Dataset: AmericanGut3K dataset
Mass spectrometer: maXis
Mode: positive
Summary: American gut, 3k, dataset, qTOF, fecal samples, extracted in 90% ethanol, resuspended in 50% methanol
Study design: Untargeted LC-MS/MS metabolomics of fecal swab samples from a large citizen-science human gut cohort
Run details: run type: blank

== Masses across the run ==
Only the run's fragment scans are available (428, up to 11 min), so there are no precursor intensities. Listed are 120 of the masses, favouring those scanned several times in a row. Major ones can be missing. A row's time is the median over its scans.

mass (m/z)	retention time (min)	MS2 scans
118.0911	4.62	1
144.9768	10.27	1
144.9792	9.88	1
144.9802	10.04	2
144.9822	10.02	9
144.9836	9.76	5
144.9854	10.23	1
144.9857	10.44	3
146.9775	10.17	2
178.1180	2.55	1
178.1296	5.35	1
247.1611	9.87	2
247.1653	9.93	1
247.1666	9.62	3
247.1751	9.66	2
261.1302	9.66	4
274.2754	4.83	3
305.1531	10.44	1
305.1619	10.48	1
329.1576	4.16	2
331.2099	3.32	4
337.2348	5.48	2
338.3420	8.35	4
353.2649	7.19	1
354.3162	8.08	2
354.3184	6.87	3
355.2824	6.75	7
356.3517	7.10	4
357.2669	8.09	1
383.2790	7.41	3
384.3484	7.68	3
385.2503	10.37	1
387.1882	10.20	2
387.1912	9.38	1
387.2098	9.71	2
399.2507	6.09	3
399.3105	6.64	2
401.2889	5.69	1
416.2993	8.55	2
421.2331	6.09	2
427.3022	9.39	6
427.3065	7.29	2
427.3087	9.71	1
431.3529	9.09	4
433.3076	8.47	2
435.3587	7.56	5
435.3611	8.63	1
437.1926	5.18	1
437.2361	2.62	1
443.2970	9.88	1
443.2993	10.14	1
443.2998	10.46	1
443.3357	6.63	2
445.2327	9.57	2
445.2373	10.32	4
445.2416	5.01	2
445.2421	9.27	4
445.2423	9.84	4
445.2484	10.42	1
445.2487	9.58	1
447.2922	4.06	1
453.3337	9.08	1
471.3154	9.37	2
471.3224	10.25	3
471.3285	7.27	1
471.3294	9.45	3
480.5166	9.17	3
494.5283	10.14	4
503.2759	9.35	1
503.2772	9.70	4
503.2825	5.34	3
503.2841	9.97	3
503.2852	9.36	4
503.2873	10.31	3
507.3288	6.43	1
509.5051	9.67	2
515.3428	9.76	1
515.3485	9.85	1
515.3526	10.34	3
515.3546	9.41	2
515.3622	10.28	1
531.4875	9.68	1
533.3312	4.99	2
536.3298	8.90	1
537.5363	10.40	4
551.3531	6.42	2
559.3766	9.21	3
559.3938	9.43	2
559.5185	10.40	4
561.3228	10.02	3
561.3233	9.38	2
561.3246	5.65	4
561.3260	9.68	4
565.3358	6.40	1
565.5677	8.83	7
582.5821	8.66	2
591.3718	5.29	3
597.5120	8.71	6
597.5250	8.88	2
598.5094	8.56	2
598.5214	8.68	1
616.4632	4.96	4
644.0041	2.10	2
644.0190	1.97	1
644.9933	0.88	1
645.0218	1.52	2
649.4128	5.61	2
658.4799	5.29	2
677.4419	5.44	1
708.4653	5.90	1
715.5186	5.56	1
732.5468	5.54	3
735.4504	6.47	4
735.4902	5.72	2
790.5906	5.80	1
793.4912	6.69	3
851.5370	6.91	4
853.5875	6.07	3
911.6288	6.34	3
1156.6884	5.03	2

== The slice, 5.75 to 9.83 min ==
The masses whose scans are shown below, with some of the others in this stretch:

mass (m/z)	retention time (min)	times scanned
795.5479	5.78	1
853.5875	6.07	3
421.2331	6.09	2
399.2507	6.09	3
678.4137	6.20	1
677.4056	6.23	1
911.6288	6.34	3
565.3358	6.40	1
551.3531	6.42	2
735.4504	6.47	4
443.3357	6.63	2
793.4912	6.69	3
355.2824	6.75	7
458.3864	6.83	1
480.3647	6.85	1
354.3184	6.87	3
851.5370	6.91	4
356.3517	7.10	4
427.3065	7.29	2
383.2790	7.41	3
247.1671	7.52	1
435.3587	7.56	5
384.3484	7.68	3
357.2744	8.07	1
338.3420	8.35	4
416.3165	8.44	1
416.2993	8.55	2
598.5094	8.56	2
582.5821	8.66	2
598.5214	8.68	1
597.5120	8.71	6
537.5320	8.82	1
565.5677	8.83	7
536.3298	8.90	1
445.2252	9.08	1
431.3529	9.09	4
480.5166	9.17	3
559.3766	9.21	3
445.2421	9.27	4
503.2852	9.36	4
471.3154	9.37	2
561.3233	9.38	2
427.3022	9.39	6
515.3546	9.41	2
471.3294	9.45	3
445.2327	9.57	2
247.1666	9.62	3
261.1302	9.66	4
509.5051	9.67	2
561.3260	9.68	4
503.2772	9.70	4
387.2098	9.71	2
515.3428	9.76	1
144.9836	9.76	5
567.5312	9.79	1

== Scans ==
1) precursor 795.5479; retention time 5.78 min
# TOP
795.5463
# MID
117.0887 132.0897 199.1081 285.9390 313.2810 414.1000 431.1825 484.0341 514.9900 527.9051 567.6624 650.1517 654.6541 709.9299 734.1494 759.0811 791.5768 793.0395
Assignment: Tentative composition C39H80NaO14+. Another ion of the same compound would help confirm this.

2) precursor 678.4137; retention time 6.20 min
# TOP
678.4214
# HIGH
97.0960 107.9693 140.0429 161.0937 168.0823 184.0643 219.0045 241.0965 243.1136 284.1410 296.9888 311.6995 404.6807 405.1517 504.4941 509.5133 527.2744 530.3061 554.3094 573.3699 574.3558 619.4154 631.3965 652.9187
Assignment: Tentative composition C34H61O13+. The selected precursor is its M+1 isotope peak.

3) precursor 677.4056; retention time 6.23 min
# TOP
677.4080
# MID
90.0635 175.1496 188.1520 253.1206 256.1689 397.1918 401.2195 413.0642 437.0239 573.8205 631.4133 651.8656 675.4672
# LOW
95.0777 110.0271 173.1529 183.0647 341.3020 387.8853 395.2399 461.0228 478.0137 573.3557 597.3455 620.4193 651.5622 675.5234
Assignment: Tentative composition C34H61O13+. A better scan would help confirm this.

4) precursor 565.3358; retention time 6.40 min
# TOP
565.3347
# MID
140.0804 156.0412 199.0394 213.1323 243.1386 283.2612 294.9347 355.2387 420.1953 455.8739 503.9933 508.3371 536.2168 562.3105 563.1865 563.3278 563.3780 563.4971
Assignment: Tentative composition C29H50NaO9+. Another ion of the same compound would help confirm this.

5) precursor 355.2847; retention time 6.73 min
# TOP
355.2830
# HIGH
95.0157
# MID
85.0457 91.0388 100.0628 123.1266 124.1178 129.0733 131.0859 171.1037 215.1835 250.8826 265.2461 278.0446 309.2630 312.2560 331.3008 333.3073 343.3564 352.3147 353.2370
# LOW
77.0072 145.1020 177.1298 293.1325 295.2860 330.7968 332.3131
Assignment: Composition C21H39O4+; not identified further. A better scan would help confirm this.

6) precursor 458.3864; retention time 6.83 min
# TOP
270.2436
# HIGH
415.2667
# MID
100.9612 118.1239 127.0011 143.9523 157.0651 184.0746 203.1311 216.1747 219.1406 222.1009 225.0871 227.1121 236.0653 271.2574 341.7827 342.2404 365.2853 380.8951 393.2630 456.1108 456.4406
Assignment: Tentative composition C26H52NO5+. A better scan would help confirm this.
Peak formulas, by exact mass:
  270.2436 C16H32NO2+
  216.1747 C15H22N+
  157.0651 C11H9O+

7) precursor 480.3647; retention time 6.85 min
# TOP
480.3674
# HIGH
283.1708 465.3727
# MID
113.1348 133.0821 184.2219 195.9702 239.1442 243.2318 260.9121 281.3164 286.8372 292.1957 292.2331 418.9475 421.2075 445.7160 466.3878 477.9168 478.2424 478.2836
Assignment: Tentative composition C26H51NNaO5+. Another ion of the same compound would help confirm this.

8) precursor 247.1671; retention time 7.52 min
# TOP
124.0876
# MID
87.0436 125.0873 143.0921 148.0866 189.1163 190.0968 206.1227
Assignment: Tentative composition C12H19N6+. A better scan would help confirm this.
Peak formulas, by exact mass:
  148.0866 C8H10N3+ (loss of C4H9N3)
  124.0876 C6H10N3+

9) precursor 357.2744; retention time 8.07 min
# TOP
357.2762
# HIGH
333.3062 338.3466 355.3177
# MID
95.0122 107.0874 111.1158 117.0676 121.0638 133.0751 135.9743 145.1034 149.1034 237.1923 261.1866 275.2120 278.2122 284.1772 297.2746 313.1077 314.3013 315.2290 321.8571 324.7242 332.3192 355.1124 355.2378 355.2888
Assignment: Fragments with one fitting formula: 133.0751 C8H9N2+, 111.1158 C8H15+, 95.0122 C5H3O2+.

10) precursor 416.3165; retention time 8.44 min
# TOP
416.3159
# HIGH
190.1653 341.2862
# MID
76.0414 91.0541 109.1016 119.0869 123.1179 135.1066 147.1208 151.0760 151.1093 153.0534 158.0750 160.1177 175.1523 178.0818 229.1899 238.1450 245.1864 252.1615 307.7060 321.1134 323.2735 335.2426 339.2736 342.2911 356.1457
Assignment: Composition C26H42NO3+; not identified further. A better scan would help confirm this.

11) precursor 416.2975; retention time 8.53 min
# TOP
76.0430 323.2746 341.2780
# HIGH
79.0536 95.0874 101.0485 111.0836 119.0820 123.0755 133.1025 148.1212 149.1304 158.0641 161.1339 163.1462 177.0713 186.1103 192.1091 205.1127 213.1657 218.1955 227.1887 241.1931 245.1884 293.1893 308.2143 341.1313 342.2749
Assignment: Fragments with one fitting formula: 79.0536 C6H7+.

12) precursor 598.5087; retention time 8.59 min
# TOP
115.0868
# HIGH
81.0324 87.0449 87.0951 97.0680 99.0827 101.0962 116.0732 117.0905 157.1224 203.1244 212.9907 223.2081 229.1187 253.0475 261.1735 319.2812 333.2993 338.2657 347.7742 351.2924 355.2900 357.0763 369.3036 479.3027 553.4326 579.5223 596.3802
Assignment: Fragments with one fitting formula: 157.1224 C9H17O2+, 115.0868 C5H11N2O+, 101.0962 C6H13O+.

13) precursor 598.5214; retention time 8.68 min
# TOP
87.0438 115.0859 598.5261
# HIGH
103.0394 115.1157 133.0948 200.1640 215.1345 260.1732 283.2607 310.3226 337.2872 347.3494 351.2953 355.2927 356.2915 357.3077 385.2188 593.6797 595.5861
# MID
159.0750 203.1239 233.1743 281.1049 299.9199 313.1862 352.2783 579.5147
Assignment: Fragments with one fitting formula: 115.0859 C5H11N2O+, 103.0394 C4H7O3+, 87.0438 C4H7O2+.

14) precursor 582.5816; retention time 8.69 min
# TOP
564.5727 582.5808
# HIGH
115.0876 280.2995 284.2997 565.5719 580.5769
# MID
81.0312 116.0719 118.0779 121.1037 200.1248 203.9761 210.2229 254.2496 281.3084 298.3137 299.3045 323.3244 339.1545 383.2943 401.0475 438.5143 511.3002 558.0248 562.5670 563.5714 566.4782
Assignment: Probably Cer 37:0;O2, C37H75NO3, as [M+H]+.

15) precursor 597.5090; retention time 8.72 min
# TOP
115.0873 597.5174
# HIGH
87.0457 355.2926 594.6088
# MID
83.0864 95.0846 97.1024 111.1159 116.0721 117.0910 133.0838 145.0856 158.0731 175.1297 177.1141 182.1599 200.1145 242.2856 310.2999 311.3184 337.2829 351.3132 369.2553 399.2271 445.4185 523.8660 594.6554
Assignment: Fragments with one fitting formula: 115.0873 C5H11N2O+, 111.1159 C8H15+, 95.0846 C7H11+.

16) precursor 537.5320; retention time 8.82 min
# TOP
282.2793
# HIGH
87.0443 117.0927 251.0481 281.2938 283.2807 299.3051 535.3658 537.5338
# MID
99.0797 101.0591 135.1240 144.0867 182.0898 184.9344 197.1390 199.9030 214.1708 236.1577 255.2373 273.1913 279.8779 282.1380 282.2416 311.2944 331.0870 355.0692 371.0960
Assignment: Tentative composition C34H69N2O2+. A better scan would help confirm this.
Peak formulas, by exact mass:
  537.5338 C34H69N2O2+ precursor
  311.2944 C20H39O2+
  299.3051 C18H39N2O+
  282.2793 C18H36NO+
  282.2416 C17H32NO2+
  281.2938 C18H37N2+
  214.1708 C16H22+•
  101.0591 C5H9O2+
  99.0797 C6H11O+
  87.0443 C4H7O2+
Candidates for C34H68N2O2 [M+H]+, with the chance of each:
  N-[2-(hexadecanoylamino)ethyl]hexadecanamide, CCCCCCCCCCCCCCCC(=O)NCCNC(=O)CCCCCCCCCCCCCCC: 24%
  2-hexyl-N-[2-(2-hexyldecanoylamino)ethyl]decanamide, CCCCCCCCC(CCCCCC)C(=O)NCCNC(=O)C(CCCCCC)CCCCCCCC: 3%
  other: 73%

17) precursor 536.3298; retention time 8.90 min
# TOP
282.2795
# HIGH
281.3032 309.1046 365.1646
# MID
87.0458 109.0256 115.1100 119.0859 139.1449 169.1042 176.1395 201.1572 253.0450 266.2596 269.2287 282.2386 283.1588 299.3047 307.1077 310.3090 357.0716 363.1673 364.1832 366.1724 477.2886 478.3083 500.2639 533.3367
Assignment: Fragments with one fitting formula: 119.0859 C9H11+.

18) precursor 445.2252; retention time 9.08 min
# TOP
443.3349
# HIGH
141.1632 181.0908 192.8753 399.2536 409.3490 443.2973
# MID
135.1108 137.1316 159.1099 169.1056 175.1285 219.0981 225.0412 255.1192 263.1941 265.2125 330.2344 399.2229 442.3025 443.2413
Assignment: Fragments with one fitting formula: 141.1632 C10H21+, 137.1316 C10H17+.

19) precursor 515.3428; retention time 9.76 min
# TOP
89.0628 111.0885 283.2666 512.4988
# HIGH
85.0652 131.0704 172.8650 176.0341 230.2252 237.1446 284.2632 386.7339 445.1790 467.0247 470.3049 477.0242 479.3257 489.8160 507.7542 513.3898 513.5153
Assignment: Fragments with one fitting formula: 131.0704 C6H11O3+, 85.0652 C5H9O+.

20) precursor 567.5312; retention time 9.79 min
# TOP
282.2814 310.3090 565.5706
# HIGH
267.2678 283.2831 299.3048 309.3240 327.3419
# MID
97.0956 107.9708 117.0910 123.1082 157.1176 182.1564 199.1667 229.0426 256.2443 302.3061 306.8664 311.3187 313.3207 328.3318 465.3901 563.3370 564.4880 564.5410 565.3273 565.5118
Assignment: Tentative composition C36H71O4+. A better scan would help confirm this. Much of the strong signal is not assigned to this ion.

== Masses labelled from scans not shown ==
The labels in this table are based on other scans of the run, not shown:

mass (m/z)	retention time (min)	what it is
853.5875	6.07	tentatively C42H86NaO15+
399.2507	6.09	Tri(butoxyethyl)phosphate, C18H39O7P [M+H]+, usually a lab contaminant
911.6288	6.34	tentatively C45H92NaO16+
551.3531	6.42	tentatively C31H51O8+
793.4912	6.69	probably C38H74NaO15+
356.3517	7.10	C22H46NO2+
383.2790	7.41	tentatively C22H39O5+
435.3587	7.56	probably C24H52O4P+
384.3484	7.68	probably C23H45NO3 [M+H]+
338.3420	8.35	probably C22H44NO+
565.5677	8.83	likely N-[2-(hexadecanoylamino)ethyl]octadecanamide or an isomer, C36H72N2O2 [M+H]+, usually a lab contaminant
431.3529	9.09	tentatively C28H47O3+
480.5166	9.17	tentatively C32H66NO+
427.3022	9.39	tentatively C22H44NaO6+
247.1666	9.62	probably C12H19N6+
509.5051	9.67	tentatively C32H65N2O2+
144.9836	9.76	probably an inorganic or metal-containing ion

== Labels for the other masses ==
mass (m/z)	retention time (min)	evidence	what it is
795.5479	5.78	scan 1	tentatively C39H80NaO14+
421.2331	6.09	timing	probably [M+Na]+ of the molecule that gives 399.2507 (Tri(butoxyethyl)phosphate), usually a lab contaminant
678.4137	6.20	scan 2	perhaps an isotope peak of C34H61O13+
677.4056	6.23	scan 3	tentatively C34H61O13+
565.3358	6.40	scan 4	tentatively C29H50NaO9+
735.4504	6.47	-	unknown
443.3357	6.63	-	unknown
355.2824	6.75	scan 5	probably C21H39O4+
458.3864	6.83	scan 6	tentatively C26H52NO5+
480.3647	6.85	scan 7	tentatively C26H51NNaO5+
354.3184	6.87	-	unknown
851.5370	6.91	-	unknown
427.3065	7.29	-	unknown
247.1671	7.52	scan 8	tentatively C12H19N6+
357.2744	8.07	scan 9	unknown
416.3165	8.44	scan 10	probably C26H42NO3+
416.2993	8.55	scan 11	unknown
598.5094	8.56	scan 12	unknown
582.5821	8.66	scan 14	likely Cer 37:0;O2, C37H75NO3 [M+H]+
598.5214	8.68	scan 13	unknown
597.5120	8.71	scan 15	unknown
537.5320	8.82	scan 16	tentatively C34H69N2O2+
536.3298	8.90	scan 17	unknown
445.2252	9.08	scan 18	unknown
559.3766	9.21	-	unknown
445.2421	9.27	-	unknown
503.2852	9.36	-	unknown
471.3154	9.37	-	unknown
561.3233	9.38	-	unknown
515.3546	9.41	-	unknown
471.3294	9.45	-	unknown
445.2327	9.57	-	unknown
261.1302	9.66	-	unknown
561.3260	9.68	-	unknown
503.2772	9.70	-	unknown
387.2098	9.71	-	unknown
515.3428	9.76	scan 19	unknown
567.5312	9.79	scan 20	tentatively C36H71O4+ (the spectrum may be mixed)

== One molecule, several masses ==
- At 6.09 min, 2 masses probably come from one molecule, Tri(butoxyethyl)phosphate (C18H39O7P), usually a lab contaminant: 399.2507 [M+H]+ and 421.2331 [M+Na]+.